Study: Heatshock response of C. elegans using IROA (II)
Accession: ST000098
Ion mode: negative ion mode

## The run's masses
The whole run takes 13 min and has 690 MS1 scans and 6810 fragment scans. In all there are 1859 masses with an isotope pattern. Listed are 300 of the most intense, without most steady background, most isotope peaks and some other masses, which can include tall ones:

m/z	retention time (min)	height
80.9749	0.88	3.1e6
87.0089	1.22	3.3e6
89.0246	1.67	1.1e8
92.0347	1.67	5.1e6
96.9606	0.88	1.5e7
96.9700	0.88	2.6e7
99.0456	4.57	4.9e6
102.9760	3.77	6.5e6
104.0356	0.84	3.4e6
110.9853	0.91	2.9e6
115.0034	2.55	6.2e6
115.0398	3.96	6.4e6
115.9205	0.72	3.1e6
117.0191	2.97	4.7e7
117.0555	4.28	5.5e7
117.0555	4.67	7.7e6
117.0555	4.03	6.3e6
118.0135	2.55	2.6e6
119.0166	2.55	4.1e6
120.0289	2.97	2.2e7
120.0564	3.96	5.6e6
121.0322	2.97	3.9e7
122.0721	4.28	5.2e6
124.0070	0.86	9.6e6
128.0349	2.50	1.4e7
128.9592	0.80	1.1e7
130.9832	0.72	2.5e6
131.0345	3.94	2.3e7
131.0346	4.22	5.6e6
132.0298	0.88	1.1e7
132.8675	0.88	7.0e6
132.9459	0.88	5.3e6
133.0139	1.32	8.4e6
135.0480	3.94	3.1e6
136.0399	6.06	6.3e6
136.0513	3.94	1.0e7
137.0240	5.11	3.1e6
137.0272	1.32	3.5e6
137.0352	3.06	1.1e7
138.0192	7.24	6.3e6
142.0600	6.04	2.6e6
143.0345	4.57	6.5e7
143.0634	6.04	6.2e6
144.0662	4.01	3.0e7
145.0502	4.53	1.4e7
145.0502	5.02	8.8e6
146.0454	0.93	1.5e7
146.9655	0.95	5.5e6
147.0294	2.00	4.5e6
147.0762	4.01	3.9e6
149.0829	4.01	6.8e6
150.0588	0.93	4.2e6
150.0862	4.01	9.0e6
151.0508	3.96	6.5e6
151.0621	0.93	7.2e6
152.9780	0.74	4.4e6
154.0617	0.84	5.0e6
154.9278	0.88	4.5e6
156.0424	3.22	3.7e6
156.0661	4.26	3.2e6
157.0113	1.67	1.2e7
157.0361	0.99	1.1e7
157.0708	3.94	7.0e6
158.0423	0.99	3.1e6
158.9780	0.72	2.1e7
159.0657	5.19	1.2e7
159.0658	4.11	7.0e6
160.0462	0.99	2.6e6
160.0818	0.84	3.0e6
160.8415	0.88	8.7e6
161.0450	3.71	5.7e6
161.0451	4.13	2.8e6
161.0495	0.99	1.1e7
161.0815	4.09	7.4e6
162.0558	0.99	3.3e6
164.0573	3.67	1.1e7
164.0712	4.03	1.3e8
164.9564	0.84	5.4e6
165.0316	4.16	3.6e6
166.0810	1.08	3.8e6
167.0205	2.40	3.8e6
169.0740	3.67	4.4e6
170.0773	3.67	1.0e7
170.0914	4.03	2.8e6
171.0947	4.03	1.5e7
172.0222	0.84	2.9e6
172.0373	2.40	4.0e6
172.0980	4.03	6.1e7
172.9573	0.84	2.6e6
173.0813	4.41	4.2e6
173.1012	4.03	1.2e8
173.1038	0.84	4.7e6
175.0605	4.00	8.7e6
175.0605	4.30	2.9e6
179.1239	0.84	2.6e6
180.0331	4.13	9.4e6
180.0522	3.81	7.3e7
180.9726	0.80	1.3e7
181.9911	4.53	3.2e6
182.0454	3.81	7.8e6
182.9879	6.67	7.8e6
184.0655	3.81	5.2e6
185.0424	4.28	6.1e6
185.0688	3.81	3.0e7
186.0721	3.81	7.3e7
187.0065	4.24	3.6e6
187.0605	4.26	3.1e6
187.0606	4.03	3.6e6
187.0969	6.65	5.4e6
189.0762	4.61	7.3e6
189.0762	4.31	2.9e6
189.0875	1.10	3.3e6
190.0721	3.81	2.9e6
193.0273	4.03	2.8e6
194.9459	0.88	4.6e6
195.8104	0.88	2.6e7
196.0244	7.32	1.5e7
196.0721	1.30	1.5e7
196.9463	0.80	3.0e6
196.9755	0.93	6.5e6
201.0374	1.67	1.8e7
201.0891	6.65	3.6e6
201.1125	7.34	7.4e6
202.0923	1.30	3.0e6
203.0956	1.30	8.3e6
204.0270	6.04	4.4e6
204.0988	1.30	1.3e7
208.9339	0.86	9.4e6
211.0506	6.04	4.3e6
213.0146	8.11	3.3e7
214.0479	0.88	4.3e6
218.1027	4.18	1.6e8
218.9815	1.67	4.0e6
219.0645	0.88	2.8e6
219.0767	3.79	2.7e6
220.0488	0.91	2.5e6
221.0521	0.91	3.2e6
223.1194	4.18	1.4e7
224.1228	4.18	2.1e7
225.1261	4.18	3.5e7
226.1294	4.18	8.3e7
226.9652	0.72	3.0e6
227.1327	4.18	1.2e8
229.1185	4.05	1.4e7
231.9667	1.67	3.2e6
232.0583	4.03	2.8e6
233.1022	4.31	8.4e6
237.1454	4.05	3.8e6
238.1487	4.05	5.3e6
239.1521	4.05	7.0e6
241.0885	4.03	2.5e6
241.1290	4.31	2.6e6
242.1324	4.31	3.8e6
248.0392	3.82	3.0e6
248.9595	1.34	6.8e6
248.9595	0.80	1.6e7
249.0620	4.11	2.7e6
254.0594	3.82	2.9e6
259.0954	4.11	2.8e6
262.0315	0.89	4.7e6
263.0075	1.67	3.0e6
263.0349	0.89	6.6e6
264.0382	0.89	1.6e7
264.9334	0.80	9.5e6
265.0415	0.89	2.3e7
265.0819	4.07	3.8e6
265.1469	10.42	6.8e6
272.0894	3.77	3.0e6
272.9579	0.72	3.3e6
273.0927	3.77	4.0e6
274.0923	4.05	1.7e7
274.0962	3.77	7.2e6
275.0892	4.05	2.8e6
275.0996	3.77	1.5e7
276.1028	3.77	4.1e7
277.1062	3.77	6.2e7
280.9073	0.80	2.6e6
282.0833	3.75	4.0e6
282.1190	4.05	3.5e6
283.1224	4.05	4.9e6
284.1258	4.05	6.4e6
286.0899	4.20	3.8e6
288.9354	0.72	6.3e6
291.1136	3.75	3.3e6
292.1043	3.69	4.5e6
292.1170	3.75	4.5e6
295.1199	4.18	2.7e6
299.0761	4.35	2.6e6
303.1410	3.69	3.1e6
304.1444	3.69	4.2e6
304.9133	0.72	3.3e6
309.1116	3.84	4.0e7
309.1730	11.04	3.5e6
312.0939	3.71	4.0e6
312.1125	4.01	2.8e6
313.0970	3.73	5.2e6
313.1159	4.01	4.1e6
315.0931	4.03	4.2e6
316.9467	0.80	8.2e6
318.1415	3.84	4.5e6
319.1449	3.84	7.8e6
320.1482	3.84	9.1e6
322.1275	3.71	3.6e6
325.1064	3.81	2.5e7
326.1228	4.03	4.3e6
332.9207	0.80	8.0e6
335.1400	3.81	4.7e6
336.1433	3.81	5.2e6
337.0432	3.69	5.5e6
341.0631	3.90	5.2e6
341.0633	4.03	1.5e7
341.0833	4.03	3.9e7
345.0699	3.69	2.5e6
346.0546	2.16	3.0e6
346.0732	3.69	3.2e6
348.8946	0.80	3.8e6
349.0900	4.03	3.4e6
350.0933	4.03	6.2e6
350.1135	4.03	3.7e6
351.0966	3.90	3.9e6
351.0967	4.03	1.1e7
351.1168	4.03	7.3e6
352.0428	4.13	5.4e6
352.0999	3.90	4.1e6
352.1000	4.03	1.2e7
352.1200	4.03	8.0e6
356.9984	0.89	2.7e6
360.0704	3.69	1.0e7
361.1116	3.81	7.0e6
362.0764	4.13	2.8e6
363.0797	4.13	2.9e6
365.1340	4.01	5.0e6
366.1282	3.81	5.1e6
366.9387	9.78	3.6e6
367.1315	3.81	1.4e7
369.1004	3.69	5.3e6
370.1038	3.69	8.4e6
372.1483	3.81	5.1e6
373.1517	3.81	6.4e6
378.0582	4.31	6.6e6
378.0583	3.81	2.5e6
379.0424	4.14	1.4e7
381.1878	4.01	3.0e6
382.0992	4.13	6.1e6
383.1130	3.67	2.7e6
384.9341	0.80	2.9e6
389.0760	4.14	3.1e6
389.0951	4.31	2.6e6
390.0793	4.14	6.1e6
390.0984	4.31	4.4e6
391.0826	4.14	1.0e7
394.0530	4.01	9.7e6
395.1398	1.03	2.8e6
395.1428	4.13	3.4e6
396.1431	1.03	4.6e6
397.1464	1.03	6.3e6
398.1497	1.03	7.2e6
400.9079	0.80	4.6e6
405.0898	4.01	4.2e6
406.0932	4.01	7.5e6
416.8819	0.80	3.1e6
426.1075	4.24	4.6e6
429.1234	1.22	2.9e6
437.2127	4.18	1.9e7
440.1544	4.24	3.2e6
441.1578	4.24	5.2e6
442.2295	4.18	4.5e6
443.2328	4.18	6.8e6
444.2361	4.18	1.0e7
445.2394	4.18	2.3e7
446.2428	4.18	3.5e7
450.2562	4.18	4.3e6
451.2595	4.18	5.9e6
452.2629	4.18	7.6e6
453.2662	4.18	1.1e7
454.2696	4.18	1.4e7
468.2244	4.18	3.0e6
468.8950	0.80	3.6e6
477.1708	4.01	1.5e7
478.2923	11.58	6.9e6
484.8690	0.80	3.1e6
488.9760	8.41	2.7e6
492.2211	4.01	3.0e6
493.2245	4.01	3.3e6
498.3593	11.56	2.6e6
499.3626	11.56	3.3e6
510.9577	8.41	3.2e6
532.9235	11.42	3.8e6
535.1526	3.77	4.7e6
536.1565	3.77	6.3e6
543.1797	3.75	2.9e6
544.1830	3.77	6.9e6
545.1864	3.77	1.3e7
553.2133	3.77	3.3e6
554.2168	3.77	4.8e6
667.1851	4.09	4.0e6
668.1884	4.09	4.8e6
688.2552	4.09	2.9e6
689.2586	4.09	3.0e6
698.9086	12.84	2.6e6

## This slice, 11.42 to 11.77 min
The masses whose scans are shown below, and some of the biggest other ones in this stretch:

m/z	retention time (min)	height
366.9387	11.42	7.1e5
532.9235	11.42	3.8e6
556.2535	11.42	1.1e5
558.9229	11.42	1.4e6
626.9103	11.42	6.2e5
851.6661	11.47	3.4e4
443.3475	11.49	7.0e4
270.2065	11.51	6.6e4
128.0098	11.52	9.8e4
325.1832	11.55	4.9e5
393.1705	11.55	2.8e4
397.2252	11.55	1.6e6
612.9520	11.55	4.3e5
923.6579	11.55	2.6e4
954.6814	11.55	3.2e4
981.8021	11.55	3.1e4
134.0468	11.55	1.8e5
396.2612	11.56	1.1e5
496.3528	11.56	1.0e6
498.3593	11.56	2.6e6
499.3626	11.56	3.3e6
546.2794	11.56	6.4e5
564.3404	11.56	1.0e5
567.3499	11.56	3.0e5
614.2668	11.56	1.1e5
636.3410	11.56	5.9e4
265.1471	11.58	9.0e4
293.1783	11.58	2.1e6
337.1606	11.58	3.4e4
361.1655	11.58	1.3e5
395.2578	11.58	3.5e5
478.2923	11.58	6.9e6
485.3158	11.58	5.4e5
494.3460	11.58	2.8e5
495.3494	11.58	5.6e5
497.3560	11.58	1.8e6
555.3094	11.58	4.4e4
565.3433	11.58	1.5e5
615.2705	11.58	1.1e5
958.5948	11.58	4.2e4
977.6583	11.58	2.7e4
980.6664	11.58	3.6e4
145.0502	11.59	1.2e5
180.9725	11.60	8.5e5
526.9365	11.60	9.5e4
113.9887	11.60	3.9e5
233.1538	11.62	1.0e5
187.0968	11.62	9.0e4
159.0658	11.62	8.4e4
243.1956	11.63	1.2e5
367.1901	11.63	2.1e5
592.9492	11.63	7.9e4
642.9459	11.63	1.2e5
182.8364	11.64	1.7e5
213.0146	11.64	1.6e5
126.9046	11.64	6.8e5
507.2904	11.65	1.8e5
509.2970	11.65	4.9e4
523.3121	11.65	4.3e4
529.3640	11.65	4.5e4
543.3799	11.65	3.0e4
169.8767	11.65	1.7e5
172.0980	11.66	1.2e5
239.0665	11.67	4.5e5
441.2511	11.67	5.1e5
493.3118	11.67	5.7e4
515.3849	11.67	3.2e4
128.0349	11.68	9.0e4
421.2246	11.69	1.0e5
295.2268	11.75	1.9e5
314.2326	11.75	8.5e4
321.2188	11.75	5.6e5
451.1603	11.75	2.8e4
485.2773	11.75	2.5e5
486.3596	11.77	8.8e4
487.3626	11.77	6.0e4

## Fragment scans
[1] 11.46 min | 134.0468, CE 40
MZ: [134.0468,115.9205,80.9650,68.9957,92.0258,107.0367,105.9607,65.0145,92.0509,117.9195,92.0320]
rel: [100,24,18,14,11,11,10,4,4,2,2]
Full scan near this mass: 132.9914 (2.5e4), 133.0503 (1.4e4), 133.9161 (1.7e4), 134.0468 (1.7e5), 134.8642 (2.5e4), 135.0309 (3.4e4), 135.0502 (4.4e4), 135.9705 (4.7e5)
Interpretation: Losses from the precursor: HCN to 107.0367.

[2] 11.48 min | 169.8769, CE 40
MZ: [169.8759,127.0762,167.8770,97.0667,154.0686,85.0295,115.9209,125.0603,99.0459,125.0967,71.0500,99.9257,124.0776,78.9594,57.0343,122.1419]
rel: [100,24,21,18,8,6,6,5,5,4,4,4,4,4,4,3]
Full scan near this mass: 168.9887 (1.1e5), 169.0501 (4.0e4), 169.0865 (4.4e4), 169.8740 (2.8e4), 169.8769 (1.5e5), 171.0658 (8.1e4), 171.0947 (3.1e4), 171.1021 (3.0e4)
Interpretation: Unassigned.

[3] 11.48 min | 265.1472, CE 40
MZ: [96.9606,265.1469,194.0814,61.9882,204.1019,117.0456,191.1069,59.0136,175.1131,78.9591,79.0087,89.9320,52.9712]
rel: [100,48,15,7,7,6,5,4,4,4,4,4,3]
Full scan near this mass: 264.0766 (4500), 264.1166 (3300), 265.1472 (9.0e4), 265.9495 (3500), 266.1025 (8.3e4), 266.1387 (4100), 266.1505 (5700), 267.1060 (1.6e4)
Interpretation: Tentatively Dodecyl sulfate, CCCCCCCCCCCCOS(=O)(=O)O or a related isomer (C12H26O4S, [M-H]-). Estimated probability 0.55. Class: Organic sulfuric acids and derivatives.
Ranked candidates for C12H26O4S [M-H]-: 0.48 Dodecyl sulfate, CCCCCCCCCCCCOS(=O)(=O)O; 0.52 not listed
Assigned peaks: 59.0136 C2H3O2-; 96.9606 HO4S-; 265.1469 precursor

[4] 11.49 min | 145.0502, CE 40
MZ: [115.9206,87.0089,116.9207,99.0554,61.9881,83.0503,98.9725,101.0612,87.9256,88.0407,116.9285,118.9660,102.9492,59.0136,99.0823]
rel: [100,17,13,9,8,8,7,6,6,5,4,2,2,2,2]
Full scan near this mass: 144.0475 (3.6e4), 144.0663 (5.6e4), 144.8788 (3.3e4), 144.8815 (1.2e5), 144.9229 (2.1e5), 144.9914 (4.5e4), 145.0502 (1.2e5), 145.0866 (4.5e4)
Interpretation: Ion formula C6H9O4-; adduct and structure open. Much of the strong signal is not assigned to this ion. The spectrum may be mixed.

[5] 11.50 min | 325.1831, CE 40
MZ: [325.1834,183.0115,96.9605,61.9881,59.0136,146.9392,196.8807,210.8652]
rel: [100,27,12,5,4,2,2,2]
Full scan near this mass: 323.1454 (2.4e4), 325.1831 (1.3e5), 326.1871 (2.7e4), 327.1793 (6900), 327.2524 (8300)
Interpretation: Tentative composition C18H29O3S-. Estimated probability 0.81. Class: Benzene and substituted derivatives.
Assigned peaks: 59.0136 C2H3O2-; 183.0115 C8H7O3S-; 325.1834 precursor

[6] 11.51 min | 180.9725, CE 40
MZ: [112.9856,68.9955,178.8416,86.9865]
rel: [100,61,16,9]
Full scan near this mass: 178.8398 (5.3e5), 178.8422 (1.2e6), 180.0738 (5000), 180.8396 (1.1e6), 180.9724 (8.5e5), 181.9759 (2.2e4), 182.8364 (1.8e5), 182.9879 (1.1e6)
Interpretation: [M-H+HCOONa]- of C2HF3O2, probably Trifluoroacetic acid, O=C(O)C(F)(F)F. This ion alone may not settle the call. Estimated probability 0.74. The spectrum may be mixed.
Assigned peaks: 68.9955 CF3-; 86.9865 CHFNaO2- (loss of C2F2O2); 112.9856 C2F3O2- (loss of CHNaO2)

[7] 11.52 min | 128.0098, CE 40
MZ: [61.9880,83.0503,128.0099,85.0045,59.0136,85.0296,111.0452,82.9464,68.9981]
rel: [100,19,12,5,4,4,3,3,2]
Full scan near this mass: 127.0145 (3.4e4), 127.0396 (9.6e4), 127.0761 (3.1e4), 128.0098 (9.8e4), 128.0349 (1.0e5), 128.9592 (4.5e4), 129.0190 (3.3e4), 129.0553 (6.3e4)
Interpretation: Ion formula C3H2N3O3-; adduct and structure open. Estimated probability 0.98.
Assigned peaks: 85.0045 C2HN2O2- (loss of HNCO); 128.0099 precursor

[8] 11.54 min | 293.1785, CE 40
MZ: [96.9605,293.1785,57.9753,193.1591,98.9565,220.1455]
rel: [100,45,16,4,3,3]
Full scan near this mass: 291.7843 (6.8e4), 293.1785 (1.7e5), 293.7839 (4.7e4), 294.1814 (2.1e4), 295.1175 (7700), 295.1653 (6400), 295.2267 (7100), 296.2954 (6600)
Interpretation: Likely formula C14H30O4S ([M-H]-, ion C14H29O4S-). A better scan would help confirm this. Estimated probability 0.86.
Ranked candidates for C14H30O4S [M-H]-: 0.39 sodium-tetradecyl-sulfate, CCCCC(CC)CCC(CC(C)C)OS(=O)(=O)O; 0.03 tetradecan-2-yl hydrogen sulfate, CCCCCCCCCCCCC(C)OS(=O)(=O)O; 0.03 Myristyl sulfate, CCCCCCCCCCCCCCOS(=O)(=O)O; 0.55 not listed
Assigned peaks: 96.9605 HO4S-; 193.1591 C13H21O-; 293.1785 precursor

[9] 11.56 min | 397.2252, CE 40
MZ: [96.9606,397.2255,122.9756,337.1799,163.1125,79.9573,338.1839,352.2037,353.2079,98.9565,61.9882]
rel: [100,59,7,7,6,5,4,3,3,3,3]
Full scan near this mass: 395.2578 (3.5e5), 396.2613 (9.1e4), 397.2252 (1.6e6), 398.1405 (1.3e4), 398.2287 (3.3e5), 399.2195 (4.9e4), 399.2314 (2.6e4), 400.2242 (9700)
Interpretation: Tentatively 2-[2-(2-dodecoxyethoxy)ethoxy]ethyl hydrogen sulfate, CCCCCCCCCCCCOCCOCCOCCOS(=O)(=O)O or a related isomer (C18H38O7S, [M-H]-). Estimated probability 0.57.
Assigned peaks: 96.9606 HO4S-; 122.9756 C2H3O4S-; 163.1125 C11H15O-; 397.2255 precursor

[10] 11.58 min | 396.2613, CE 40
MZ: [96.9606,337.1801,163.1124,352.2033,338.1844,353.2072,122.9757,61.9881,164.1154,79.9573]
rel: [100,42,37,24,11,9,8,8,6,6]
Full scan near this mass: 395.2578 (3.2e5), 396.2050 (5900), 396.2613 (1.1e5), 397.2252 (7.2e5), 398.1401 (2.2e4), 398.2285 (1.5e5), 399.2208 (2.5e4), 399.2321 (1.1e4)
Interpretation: Ion formula C26H35O3-; adduct and structure open. The selected precursor is its M+1 isotope peak.

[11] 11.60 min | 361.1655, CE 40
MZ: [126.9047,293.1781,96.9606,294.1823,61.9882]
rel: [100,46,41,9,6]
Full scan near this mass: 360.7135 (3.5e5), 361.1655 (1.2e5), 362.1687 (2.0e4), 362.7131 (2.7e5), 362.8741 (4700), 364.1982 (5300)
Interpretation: Comes out with scan 8, and the two masses fit one molecule, C14H30O4S, as [M-H]- there and [M-H+HCOONa]- here. So this ion is probably C15H30NaO6S-.

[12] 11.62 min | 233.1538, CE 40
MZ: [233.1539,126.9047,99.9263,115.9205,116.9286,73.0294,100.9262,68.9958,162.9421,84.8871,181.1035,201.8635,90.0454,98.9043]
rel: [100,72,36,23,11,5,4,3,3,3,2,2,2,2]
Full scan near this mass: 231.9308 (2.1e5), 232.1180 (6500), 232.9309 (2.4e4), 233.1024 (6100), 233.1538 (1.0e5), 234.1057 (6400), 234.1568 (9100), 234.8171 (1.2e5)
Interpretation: Tentative composition C15H21O2-. Much of the strong signal is not assigned to this ion.

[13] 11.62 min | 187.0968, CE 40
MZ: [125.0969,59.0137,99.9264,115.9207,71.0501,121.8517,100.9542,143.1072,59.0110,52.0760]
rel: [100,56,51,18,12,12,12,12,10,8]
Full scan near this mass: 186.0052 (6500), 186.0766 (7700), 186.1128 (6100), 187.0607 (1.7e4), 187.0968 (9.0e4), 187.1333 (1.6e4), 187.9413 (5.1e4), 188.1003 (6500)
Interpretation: Ion formula C9H15O4-; adduct and structure open. Estimated probability 1.00.
Assigned peaks: 59.0137 C2H3O2-; 71.0501 C4H7O-; 125.0969 C8H13O- (loss of CH2O3); 143.1072 C8H15O2- (loss of CO2)

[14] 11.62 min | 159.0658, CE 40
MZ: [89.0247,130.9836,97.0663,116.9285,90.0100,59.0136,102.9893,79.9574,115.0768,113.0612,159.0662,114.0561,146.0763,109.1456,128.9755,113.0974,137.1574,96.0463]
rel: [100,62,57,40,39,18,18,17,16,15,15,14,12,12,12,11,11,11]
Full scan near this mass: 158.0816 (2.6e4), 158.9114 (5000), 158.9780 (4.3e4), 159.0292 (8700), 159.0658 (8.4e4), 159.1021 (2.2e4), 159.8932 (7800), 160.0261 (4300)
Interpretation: Ion formula C7H11O4-; adduct and structure open. Estimated probability 0.99.
Assigned peaks: 59.0136 C2H3O2-; 89.0247 C3H5O3- (loss of C4H6O); 97.0663 C6H9O- (loss of CH2O3); 113.0612 C6H9O2- (loss of CH2O2); 115.0768 C6H11O2- (loss of CO2); 159.0662 precursor

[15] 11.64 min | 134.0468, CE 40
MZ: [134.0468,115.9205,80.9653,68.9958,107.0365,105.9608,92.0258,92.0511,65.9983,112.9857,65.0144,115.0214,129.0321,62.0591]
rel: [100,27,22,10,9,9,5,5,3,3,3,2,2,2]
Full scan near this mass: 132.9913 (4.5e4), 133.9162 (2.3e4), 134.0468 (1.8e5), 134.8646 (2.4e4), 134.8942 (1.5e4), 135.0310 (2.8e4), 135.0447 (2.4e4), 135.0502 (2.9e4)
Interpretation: Likely formula C5H5N5 ([M-H]-, ion C5H4N5-).

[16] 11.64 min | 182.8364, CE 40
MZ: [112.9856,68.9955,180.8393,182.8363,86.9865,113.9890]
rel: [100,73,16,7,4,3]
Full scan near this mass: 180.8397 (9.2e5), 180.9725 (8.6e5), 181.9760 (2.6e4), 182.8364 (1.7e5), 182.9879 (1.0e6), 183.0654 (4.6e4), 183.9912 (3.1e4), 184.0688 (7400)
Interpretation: Likely inorganic or metal-containing ion. Estimated probability 0.80. The spectrum may be mixed.

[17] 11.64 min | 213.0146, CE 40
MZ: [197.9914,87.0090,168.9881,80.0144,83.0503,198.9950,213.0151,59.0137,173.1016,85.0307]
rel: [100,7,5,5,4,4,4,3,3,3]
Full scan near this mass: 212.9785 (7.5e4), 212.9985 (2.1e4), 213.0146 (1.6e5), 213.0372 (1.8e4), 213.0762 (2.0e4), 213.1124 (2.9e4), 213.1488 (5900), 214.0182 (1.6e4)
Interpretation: Likely formula C7H6N2O6 ([M-H]-, ion C7H5N2O6-). Estimated probability 0.93.
Ranked candidates for C7H6N2O6 [M-H]-: 0.10 2-Methoxy-4,6-dinitrophenol, COc1cc([N+](=O)[O-])cc([N+](=O)[O-])c1O; 0.06 3,5-dinitroguaiacol, COc1c(O)cc([N+](=O)[O-])cc1[N+](=O)[O-]; 0.04 2-methoxy-3,4-dinitrophenol, COc1c(O)ccc([N+](=O)[O-])c1[N+](=O)[O-]; 0.80 not listed
Assigned peaks: 80.0144 C4H2NO-; 87.0090 C3H3O3-; 213.0151 precursor

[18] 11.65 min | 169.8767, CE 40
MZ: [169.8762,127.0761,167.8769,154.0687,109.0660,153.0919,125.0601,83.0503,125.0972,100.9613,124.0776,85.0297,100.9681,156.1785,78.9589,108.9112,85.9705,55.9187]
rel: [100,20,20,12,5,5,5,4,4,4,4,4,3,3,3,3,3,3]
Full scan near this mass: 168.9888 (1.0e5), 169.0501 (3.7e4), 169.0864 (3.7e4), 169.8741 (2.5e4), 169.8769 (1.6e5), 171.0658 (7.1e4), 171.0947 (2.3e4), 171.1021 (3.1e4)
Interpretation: No confident match or formula.

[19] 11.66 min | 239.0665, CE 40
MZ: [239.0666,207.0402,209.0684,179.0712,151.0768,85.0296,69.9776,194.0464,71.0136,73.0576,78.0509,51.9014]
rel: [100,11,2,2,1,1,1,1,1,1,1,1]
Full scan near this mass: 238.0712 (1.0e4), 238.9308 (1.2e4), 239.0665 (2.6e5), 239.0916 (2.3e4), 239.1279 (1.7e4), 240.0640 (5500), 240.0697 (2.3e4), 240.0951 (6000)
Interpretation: Ion formula C10H11N2O5-; adduct and structure open. Estimated probability 1.00.
Assigned peaks: 71.0136 C3H3O2-; 85.0296 C4H5O2-; 151.0768 C9H11O2- (loss of CN2O3); 194.0464 C9H8NO4- (loss of CH3NO); 207.0402 C9H7N2O4- (loss of CH4O); 239.0666 precursor

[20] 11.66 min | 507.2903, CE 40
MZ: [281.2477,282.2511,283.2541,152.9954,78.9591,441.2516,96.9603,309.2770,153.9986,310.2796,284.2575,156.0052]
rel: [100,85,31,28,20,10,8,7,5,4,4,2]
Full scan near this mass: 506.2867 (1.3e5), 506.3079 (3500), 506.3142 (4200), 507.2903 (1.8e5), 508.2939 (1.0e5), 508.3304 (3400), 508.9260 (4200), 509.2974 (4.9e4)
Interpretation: Tentative composition C24H45NO8P-. The selected precursor is its M+1 isotope peak. Estimated probability 0.70.

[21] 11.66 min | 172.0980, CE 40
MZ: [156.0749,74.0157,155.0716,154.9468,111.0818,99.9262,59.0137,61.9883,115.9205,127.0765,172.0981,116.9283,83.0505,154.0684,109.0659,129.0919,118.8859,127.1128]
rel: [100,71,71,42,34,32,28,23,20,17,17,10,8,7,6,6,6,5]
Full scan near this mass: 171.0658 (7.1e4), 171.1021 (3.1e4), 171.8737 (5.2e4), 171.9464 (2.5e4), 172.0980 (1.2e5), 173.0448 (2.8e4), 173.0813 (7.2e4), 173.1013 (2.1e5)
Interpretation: Losses from the precursor: NH3 to 155.0716, CH3NO to 127.0765.

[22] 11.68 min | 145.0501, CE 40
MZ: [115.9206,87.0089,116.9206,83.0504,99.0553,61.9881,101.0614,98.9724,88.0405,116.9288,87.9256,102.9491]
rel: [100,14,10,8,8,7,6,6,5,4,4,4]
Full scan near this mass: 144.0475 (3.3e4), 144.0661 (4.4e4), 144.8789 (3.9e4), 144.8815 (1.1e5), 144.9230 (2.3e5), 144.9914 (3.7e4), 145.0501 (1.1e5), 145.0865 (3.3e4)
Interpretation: Ion formula C6H9O4-; adduct and structure open. Much of the strong signal is not assigned to this ion. The spectrum may be mixed.

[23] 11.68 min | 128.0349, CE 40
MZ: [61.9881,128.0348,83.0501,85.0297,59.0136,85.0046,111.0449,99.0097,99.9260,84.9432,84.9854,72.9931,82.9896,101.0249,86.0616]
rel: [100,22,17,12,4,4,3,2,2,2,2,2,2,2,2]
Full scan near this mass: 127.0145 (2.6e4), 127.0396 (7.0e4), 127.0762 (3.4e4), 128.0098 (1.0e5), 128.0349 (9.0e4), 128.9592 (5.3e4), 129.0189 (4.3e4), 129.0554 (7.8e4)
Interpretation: Ion formula C5H6NO3-; adduct and structure open. Estimated probability 0.98.
Assigned peaks: 59.0136 C2H3O2- (loss of C3H3NO); 85.0297 C4H5O2- (loss of HNCO); 128.0348 precursor

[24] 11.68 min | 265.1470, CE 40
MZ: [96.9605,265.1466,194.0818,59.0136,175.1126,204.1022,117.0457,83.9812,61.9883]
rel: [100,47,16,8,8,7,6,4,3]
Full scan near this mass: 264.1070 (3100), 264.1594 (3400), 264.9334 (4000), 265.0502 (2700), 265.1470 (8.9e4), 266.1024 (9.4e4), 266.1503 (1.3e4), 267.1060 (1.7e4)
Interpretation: Tentatively Dodecyl sulfate, CCCCCCCCCCCCOS(=O)(=O)O or a related isomer (C12H26O4S, [M-H]-). Estimated probability 0.55. Class: Organic sulfuric acids and derivatives.
Ranked candidates for C12H26O4S [M-H]-: 0.48 Dodecyl sulfate, CCCCCCCCCCCCOS(=O)(=O)O; 0.52 not listed
Assigned peaks: 59.0136 C2H3O2-; 96.9605 HO4S-; 175.1126 C12H15O-; 265.1466 precursor

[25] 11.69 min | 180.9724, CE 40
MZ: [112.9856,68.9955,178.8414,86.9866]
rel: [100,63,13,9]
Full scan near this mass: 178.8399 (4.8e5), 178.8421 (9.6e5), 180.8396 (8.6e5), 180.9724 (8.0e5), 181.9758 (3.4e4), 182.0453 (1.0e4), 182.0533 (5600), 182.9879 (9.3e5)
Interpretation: [M-H+HCOONa]- of C2HF3O2, probably Trifluoroacetic acid, O=C(O)C(F)(F)F. This ion alone may not settle the call. Estimated probability 0.75. The spectrum may be mixed.
Assigned peaks: 68.9955 CF3-; 86.9866 CHFNaO2- (loss of C2F2O2); 112.9856 C2F3O2- (loss of CHNaO2)

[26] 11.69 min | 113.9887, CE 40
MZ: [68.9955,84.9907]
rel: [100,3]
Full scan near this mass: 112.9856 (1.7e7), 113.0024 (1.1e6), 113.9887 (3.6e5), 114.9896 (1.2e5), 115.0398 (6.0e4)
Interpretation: [M-H]- of C2HF3O2, probably Trifluoroacetic acid, O=C(O)C(F)(F)F. The selected precursor is its M+1 isotope peak. Estimated probability 0.77.

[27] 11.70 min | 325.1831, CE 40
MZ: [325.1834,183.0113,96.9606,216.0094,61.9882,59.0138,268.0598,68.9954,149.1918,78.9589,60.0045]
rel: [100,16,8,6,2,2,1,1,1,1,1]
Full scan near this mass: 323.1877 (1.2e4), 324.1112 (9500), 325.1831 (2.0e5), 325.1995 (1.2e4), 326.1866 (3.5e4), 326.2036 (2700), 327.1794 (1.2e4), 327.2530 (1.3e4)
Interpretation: Tentative composition C18H29O3S-. Estimated probability 0.81. Class: Benzene and substituted derivatives.
Assigned peaks: 59.0138 C2H3O2-; 183.0113 C8H7O3S-; 325.1834 precursor

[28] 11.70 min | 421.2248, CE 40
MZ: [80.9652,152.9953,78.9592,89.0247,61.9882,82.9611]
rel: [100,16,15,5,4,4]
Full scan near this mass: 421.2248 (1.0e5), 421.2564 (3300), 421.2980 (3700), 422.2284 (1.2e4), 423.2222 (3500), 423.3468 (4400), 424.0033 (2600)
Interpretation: [M-H]- of C20H38O7S; probably Docusate, CCCCC(CC)COC(=O)CC(C(=O)OCC(CC)CCCC)S(=O)(=O)O or a near isomer. Estimated probability 0.74. Class: Fatty Acyls.
Ranked candidates for C20H38O7S [M-H]-: 0.43 Docusate, CCCCC(CC)COC(=O)CC(C(=O)OCC(CC)CCCC)S(=O)(=O)O; 0.09 1,4-dioctoxy-1,4-dioxobutane-2-sulfonic acid, CCCCCCCCOC(=O)CC(C(=O)OCCCCCCCC)S(=O)(=O)O; 0.07 2,3-bis(2-ethylhexyl)-2-sulfobutanedioic acid, CCCCC(CC)CC(C(=O)O)C(CC(CC)CCCC)(C(=O)O)S(=O)(=O)O; 0.07 CC(COC(=O)CC(C(=O)OCC(C)CC(C)(C)C)S(=O)(=O)O)CC(C)(C)C; 0.04 2,3-bis(2-methylheptyl)-2-sulfobutanedioic acid, CCCCCC(C)CC(C(=O)O)C(CC(C)CCCCC)(C(=O)O)S(=O)(=O)O; 0.30 not listed
Assigned peaks: 80.9652 HO3S-; 89.0247 C3H5O3-

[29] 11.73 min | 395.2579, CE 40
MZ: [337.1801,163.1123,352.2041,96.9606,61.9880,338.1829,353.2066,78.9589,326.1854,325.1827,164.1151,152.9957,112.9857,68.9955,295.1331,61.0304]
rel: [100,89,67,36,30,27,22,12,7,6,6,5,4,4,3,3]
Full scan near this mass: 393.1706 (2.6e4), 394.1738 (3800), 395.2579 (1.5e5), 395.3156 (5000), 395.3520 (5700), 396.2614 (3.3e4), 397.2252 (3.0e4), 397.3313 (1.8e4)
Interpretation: Ion formula C26H35O3-; adduct and structure open. Estimated probability 0.96.
Assigned peaks: 163.1123 C11H15O-; 337.1801 C22H25O3- (loss of C4H10); 352.2041 C23H28O3-•

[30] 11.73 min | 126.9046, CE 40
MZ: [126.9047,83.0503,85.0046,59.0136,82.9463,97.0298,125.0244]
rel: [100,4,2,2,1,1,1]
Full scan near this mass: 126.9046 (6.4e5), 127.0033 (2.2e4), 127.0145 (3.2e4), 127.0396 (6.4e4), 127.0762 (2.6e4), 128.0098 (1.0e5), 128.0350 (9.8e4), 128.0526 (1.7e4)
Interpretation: Unassigned.

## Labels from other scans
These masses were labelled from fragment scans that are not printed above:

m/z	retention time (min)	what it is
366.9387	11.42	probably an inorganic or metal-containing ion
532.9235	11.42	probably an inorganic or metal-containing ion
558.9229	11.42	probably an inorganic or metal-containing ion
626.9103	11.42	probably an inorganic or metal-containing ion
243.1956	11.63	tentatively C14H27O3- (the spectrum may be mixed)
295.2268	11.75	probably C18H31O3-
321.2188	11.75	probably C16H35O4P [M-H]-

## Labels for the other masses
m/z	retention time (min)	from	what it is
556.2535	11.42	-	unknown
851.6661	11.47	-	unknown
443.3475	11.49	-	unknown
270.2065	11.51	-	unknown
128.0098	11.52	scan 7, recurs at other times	C3H2N3O3- (perhaps background, or a peak's tail)
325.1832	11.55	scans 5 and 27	tentatively C18H29O3S-
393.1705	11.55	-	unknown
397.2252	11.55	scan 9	tentatively 2-[2-(2-dodecoxyethoxy)ethoxy]ethyl hydrogen sulfate or an isomer, C18H38O7S [M-H]-, usually a lab contaminant
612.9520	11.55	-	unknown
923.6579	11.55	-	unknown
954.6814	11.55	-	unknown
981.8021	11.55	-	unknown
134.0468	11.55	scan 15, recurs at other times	probably C5H5N5 [M-H]- (perhaps background, or a peak's tail)
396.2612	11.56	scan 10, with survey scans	probably an isotope peak of 395.2578
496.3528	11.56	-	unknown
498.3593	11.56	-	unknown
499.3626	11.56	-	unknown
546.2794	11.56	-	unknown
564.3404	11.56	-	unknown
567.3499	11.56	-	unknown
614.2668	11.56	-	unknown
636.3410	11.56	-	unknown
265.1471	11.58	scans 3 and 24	tentatively Dodecyl sulfate or an isomer, C12H26O4S [M-H]-, usually a lab contaminant
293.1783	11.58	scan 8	probably C14H30O4S [M-H]-
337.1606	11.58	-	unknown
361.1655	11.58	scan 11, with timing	probably [M-H+HCOONa]- of the molecule that gives 293.1783 (C14H30O4S)
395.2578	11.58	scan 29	C26H35O3-
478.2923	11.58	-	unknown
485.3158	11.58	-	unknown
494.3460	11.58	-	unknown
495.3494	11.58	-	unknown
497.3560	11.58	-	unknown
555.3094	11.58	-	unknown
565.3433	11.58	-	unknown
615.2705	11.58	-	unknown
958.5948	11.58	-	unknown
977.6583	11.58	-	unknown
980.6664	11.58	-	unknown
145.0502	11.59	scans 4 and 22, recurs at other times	probably C6H9O4- (the spectrum may be mixed) (perhaps background, or a peak's tail)
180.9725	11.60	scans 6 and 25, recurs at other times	likely Trifluoroacetic acid, C2HF3O2 [M-H+HCOONa]- (the spectrum may be mixed), usually a lab contaminant (perhaps background, or a peak's tail)
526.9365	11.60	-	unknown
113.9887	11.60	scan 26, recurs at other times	perhaps an isotope peak of C2F3O2- (perhaps background, or a peak's tail)
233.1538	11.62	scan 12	tentatively C15H21O2- (the spectrum may be mixed)
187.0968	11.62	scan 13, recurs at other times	C9H15O4- (perhaps background, or a peak's tail)
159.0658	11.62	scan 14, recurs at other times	C7H11O4- (perhaps background, or a peak's tail)
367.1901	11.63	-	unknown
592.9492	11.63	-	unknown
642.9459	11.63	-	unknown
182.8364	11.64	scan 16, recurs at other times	probably an inorganic or metal-containing ion (perhaps background, or a peak's tail)
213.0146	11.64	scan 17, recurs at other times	probably C7H6N2O6 [M-H]- (perhaps background, or a peak's tail)
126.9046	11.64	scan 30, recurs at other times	unknown (perhaps background, or a peak's tail)
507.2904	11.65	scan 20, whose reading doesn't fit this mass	unknown
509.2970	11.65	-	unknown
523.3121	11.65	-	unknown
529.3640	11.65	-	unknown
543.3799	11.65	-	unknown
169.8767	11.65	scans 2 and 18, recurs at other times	unknown (perhaps background, or a peak's tail)
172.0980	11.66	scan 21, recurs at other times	unknown (perhaps background, or a peak's tail)
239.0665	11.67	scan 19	C10H11N2O5-
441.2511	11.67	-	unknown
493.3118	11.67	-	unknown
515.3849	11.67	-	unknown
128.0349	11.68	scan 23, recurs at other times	C5H6NO3- (perhaps background, or a peak's tail)
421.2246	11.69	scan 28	likely Docusate or an isomer, C20H38O7S [M-H]-, usually a lab contaminant
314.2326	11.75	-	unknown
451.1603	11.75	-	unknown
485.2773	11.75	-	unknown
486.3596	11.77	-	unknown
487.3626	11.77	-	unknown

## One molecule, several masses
- At 11.58 min, 2 masses probably come from one molecule, C14H30O4S: 293.1783 [M-H]- and 361.1655 [M-H+HCOONa]-.